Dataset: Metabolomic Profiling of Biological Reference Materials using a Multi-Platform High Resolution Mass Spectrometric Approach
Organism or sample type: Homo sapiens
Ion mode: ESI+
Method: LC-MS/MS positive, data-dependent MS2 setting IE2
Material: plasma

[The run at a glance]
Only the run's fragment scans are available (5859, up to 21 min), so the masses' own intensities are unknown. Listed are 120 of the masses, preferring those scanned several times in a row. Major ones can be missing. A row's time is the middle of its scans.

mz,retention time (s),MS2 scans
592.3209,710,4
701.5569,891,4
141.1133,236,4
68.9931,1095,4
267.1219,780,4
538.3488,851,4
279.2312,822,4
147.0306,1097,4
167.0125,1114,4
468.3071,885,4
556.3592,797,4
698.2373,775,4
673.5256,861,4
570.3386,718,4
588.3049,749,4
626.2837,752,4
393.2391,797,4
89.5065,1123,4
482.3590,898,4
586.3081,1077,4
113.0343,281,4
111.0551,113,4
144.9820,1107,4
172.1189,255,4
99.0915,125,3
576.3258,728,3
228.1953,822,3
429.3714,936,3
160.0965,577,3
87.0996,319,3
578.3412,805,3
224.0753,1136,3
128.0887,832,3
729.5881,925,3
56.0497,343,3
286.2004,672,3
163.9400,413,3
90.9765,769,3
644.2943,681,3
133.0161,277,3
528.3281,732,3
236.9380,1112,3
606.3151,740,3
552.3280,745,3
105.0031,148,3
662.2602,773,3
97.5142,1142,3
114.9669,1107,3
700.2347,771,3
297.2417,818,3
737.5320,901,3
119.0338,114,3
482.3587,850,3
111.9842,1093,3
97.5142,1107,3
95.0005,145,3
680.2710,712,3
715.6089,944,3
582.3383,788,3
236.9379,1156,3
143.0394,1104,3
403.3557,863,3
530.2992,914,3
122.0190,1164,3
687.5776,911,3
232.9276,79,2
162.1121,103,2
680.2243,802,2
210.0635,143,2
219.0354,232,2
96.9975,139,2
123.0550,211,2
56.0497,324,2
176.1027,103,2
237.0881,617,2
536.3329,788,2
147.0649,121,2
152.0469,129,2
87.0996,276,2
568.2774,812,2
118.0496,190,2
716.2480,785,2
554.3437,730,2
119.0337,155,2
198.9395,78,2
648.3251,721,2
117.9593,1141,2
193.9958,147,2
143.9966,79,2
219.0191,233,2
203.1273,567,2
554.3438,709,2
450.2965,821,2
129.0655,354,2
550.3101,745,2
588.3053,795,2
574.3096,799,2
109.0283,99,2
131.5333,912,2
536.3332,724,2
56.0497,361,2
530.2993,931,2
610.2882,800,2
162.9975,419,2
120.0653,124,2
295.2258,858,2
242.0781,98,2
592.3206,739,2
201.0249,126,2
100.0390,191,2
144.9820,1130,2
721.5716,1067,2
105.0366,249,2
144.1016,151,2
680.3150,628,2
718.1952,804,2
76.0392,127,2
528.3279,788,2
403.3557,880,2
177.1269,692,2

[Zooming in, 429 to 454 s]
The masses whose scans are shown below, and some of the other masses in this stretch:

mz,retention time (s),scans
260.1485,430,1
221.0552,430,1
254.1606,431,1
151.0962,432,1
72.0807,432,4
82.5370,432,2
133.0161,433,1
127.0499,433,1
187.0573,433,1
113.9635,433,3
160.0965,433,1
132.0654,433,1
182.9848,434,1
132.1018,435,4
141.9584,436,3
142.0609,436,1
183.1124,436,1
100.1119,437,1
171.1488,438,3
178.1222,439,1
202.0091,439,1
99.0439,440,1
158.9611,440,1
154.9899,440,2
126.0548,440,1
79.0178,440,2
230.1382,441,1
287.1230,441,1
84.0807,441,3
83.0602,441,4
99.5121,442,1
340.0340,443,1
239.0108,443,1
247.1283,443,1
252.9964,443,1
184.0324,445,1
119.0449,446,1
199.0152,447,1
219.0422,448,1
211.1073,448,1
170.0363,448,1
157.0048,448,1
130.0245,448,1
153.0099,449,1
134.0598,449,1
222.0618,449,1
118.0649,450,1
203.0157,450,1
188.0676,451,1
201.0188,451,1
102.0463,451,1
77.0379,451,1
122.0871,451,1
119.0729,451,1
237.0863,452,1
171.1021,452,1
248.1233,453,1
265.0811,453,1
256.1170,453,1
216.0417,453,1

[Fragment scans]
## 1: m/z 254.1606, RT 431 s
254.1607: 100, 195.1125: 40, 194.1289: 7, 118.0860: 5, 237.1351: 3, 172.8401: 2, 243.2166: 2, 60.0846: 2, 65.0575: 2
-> Tentatively Verpacamide A, NC(N)=NCCCC1NC(=O)C2CCCN2C1=O or a related isomer (C11H19N5O2, [M+H]+). (p = 0.57). Likely class: Carboxylic acids and derivatives.
Peak assignments: 254.1607: C11H20N5O2+ (precursor); 237.1351: C11H17N4O2+ (loss of NH3); 195.1125: C10H15N2O2+ (loss of CH5N3); 194.1289: C10H16N3O+ (loss of CH4N2O); 118.0860: C5H12NO2+

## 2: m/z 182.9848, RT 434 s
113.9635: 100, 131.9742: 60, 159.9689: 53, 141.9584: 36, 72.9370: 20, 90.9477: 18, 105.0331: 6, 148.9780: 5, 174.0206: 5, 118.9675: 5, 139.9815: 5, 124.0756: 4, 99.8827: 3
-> Reads as inorganic or metal-containing ion. (p = 0.80)

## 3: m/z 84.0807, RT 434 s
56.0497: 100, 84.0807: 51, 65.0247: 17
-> The ion is C5H10N+. This scan alone may not settle the call. (p = 0.98).
Structure candidates for C5H9N [M+H]+, most likely first: Pentanenitrile, CCCCC#N (0.11); 2-Methylbutyronitrile, CCC(C)C#N (0.06); something else (0.83)
Peak assignments: 84.0807: C5H10N+ (precursor); 56.0497: C3H6N+ (loss of C2H4)

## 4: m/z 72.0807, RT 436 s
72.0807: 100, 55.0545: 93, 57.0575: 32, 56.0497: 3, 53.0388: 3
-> C4H10N+; most likely C4H9N as [M+H]+. No structure assigned. (p = 0.92).
Structure candidates, most likely first: Pyrrolidine, C1CCNC1 as [M+H]+ (0.19); 1-amino-2-methylpropan-2-ol, CC(C)(O)CN as [M+H-H2O]+ (0.05); something else (0.76)
Peak assignments: 72.0807: C4H10N+ (precursor); 55.0545: C4H7+ (loss of NH3)

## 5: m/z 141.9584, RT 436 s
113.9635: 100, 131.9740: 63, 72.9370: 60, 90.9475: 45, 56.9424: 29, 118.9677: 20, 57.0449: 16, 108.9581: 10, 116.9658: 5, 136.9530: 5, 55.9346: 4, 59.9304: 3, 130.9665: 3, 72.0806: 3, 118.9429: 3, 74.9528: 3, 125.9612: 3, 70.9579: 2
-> Reads as inorganic or metal-containing ion. (p = 0.80)

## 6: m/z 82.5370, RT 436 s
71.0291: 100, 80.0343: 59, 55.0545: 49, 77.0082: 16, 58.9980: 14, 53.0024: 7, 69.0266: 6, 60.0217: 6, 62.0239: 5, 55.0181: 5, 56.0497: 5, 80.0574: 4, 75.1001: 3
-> Unassigned.

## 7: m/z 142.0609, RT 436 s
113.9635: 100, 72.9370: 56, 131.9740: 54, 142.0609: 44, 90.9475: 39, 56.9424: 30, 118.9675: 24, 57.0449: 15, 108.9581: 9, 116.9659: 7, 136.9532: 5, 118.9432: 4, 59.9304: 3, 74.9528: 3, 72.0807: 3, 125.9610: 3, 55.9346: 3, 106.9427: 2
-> Reads as inorganic or metal-containing ion. (p = 0.80)

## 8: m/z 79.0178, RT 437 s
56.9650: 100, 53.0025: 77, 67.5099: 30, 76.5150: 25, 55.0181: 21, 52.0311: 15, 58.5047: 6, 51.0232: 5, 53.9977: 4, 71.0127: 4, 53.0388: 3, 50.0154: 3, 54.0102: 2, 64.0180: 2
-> The ion is C5H3O+. Possibly formed in the source.

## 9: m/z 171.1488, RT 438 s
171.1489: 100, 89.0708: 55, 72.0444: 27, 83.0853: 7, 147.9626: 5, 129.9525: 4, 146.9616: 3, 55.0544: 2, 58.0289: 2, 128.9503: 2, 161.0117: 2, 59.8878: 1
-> C9H19N2O+; most likely C9H18N2O as [M+H]+. No structure assigned. (p = 0.88).
Structure candidates for C9H18N2O [M+H]+, most likely first: 3-Cyclohexyl-1,1-dimethylurea, CN(C)C(=O)NC1CCCCC1 (0.27); something else (0.73)
Peak assignments: 171.1489: C9H19N2O+ (precursor); 89.0708: C3H9N2O+ (loss of C6H10); 83.0853: C6H11+ (loss of C3H8N2O); 72.0444: C3H6NO+ (loss of C6H13N); 55.0544: C4H7+

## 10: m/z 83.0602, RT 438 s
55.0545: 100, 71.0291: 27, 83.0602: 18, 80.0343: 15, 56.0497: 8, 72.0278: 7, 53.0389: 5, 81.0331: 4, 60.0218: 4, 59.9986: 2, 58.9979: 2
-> C4H7N2+; most likely C4H6N2 as [M+H]+. No structure assigned.

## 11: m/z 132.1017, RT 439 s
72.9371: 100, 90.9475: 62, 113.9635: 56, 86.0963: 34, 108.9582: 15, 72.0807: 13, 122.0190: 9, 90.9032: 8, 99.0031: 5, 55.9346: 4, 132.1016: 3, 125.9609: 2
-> The ion is C6H14NO2+. Some main peaks are unassigned, so the spectrum may be mixed.

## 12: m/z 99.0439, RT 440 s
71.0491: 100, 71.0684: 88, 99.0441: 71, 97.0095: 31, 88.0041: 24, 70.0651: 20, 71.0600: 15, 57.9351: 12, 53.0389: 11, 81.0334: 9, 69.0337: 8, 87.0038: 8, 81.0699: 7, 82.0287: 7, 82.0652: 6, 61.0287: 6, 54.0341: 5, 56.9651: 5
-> Losses from the precursor: CO to 71.0491, CH2O2 to 53.0389. Fragments with one fitting formula: 81.0334 C5H5O+, 71.0491 C4H7O+, 69.0337 C4H5O+, 61.0287 C2H5O2+, 53.0389 C4H5+.

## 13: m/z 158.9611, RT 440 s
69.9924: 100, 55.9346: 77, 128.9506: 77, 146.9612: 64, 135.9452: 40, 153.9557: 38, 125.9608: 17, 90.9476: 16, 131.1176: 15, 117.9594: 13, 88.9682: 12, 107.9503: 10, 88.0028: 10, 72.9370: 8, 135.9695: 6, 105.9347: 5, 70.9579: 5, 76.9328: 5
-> Reads as inorganic or metal-containing ion. (p = 0.80)

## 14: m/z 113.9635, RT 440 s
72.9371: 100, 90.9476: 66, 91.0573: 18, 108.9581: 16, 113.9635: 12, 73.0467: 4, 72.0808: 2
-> Likely iron adduct ion: FeC2H4NO+. (p = 0.97)

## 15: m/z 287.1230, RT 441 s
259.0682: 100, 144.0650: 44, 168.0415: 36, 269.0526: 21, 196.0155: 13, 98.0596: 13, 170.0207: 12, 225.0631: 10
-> The ion is C12H19N2O6+. This scan alone may not settle the call.

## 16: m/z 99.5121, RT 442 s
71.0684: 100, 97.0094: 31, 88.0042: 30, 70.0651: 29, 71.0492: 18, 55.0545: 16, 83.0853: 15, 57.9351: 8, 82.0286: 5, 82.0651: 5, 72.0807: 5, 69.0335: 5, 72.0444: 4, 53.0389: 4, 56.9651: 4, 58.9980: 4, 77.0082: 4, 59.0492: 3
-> Not annotated.

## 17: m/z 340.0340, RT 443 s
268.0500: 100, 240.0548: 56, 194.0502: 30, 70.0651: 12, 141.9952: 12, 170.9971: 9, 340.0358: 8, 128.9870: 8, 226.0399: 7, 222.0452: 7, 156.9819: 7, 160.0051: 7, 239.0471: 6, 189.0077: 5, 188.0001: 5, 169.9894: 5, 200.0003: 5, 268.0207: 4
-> Likely iron adduct ion: FeC12H16N2O6+. (p = 0.63)

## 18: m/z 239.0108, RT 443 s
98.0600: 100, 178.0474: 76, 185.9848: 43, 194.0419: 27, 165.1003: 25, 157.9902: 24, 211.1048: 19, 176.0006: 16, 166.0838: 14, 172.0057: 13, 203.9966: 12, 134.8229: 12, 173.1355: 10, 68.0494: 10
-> Not annotated.

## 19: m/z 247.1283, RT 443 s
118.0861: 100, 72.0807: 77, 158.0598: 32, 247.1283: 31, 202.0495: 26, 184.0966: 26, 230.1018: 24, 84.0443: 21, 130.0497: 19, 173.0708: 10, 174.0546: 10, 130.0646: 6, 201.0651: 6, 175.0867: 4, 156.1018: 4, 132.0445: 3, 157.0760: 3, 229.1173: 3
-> [M+H]+ of C10H18N2O5; best candidate, uncertain: gamma-glutamylvaline, CC(C)C(NC(=O)CCC(N)C(=O)O)C(=O)O. (p = 0.68). Likely class: Carboxylic acids and derivatives.
Structure candidates for C10H18N2O5 [M+H]+, most likely first: gamma-glutamylvaline, CC(C)C(NC(=O)CCC(N)C(=O)O)C(=O)O (0.68); 2-amino-5-[[(1S)-1-carboxybutyl]amino]-5-oxopentanoic acid, CCCC(NC(=O)CCC(N)C(=O)O)C(=O)O (0.04); something else (0.28)
Peak assignments: 247.1283: C10H19N2O5+ (precursor); 230.1018: C10H16NO5+ (loss of NH3); 184.0966: C9H14NO3+ (loss of CH5NO2); 175.0867: C10H11N2O+; 158.0598: C10H8NO+; 130.0646: C9H8N+; 130.0497: C5H8NO3+; 118.0861: C5H12NO2+; 84.0443: C4H6NO+; 72.0807: C4H10N+

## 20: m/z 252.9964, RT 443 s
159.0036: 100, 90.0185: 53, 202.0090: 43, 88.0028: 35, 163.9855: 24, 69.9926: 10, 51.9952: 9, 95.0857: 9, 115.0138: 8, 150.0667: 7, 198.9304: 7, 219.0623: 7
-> Ranked ion formulas (unconfirmed): C5H6ClN4O6+, score 0.09.

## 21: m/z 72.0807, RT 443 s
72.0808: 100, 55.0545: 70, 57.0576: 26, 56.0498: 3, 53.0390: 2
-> The ion is C4H10N+. Possibly formed in the source. (p = 1.00).
Peak assignments: 72.0808: C4H10N+ (precursor); 56.0498: C3H6N+ (loss of CH4); 55.0545: C4H7+ (loss of NH3)

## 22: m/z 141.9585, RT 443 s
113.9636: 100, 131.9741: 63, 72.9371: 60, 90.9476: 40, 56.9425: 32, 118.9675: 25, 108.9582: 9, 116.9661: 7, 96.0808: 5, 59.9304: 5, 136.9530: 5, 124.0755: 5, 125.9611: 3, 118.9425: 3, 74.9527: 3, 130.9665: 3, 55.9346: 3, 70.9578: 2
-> Reads as inorganic or metal-containing ion. (p = 0.80)

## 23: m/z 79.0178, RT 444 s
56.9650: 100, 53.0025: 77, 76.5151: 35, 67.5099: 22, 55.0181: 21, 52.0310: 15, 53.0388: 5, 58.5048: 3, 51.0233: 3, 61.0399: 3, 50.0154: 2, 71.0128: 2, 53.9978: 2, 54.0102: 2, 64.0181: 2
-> The ion is C5H3O+. Possibly formed in the source.

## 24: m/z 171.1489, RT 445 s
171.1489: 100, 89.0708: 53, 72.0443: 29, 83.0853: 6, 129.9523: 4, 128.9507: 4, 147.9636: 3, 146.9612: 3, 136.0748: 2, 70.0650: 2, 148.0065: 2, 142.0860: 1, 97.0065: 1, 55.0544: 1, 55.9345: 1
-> C9H19N2O+; most likely C9H18N2O as [M+H]+. No structure assigned. (p = 0.88).
Structure candidates for C9H18N2O [M+H]+, most likely first: 3-Cyclohexyl-1,1-dimethylurea, CN(C)C(=O)NC1CCCCC1 (0.27); something else (0.73)
Peak assignments: 171.1489: C9H19N2O+ (precursor); 89.0708: C3H9N2O+ (loss of C6H10); 83.0853: C6H11+ (loss of C3H8N2O); 72.0443: C3H6NO+ (loss of C6H13N)

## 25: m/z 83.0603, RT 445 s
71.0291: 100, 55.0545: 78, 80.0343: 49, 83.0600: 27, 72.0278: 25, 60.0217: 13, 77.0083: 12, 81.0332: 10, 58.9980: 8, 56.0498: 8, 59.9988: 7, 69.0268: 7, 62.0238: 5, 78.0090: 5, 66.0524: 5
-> C4H7N2+; most likely C4H6N2 as [M+H]+. No structure assigned. Some main peaks are unassigned, so the spectrum may be mixed.

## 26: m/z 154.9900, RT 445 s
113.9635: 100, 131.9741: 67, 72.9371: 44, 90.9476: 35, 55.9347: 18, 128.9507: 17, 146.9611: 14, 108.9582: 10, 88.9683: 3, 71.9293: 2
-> Reads as inorganic or metal-containing ion. (p = 0.80)

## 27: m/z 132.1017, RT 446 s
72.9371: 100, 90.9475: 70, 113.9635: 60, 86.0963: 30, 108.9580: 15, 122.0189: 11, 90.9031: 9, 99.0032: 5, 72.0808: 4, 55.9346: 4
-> The ion is C6H14NO2+. Some main peaks are unassigned, so the spectrum may be mixed.

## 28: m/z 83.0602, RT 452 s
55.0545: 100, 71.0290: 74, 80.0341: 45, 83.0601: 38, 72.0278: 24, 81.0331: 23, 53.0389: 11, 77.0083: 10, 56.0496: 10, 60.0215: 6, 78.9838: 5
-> C4H7N2+; most likely C4H6N2 as [M+H]+. No structure assigned.

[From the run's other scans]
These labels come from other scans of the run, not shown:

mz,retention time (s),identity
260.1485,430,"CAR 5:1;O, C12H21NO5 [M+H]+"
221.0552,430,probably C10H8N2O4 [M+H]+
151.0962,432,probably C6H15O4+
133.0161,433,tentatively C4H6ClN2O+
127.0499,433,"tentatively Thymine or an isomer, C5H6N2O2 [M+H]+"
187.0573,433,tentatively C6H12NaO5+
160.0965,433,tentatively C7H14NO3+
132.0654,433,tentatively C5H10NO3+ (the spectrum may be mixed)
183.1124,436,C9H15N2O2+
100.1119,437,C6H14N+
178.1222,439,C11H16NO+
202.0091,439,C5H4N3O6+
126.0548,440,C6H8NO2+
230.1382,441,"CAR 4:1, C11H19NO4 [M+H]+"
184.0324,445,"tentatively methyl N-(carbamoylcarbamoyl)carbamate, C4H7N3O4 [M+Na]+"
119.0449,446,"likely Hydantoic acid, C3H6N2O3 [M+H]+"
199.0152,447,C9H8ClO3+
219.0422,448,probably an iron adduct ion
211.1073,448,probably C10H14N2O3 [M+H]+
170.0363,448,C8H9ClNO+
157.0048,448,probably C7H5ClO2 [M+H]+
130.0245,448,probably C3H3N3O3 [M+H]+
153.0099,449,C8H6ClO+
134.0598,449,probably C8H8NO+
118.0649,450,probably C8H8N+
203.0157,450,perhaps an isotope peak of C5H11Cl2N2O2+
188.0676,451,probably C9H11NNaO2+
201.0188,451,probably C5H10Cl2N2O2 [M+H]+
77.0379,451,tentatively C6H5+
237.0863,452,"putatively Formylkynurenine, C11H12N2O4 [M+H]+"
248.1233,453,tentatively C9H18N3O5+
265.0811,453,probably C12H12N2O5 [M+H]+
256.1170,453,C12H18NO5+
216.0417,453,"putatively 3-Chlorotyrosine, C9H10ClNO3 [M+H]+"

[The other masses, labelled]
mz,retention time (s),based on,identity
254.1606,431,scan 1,"tentatively Verpacamide A or an isomer, C11H19N5O2 [M+H]+"
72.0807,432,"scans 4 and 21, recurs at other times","probably C4H9N [M+H]+ (perhaps background, or a peak's tail)"
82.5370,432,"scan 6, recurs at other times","unknown (perhaps background, or a peak's tail)"
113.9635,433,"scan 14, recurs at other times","probably an iron adduct ion (perhaps background, or a peak's tail)"
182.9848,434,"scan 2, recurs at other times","probably an inorganic or metal-containing ion (perhaps background, or a peak's tail)"
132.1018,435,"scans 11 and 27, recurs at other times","probably C6H14NO2+ (the spectrum may be mixed) (perhaps background, or a peak's tail)"
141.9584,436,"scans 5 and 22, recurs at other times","probably an inorganic or metal-containing ion (perhaps background, or a peak's tail)"
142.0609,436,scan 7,probably an inorganic or metal-containing ion
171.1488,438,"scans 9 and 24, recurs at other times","probably C9H18N2O [M+H]+ (perhaps background, or a peak's tail)"
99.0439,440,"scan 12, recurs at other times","unknown (perhaps background, or a peak's tail)"
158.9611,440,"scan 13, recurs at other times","probably an inorganic or metal-containing ion (perhaps background, or a peak's tail)"
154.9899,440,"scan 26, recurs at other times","probably an inorganic or metal-containing ion (perhaps background, or a peak's tail)"
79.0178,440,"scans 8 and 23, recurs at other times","probably C5H3O+ (perhaps background, or a peak's tail)"
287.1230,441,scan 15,probably C12H19N2O6+
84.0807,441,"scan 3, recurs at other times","probably C5H10N+ (perhaps background, or a peak's tail)"
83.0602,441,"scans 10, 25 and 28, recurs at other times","probably C4H6N2 [M+H]+ (perhaps background, or a peak's tail)"
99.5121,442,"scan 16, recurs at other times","unknown (perhaps background, or a peak's tail)"
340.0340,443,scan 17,probably an iron adduct ion
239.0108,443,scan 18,unknown
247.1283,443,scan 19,"tentatively gamma-glutamylvaline, C10H18N2O5 [M+H]+"
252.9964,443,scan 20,unknown
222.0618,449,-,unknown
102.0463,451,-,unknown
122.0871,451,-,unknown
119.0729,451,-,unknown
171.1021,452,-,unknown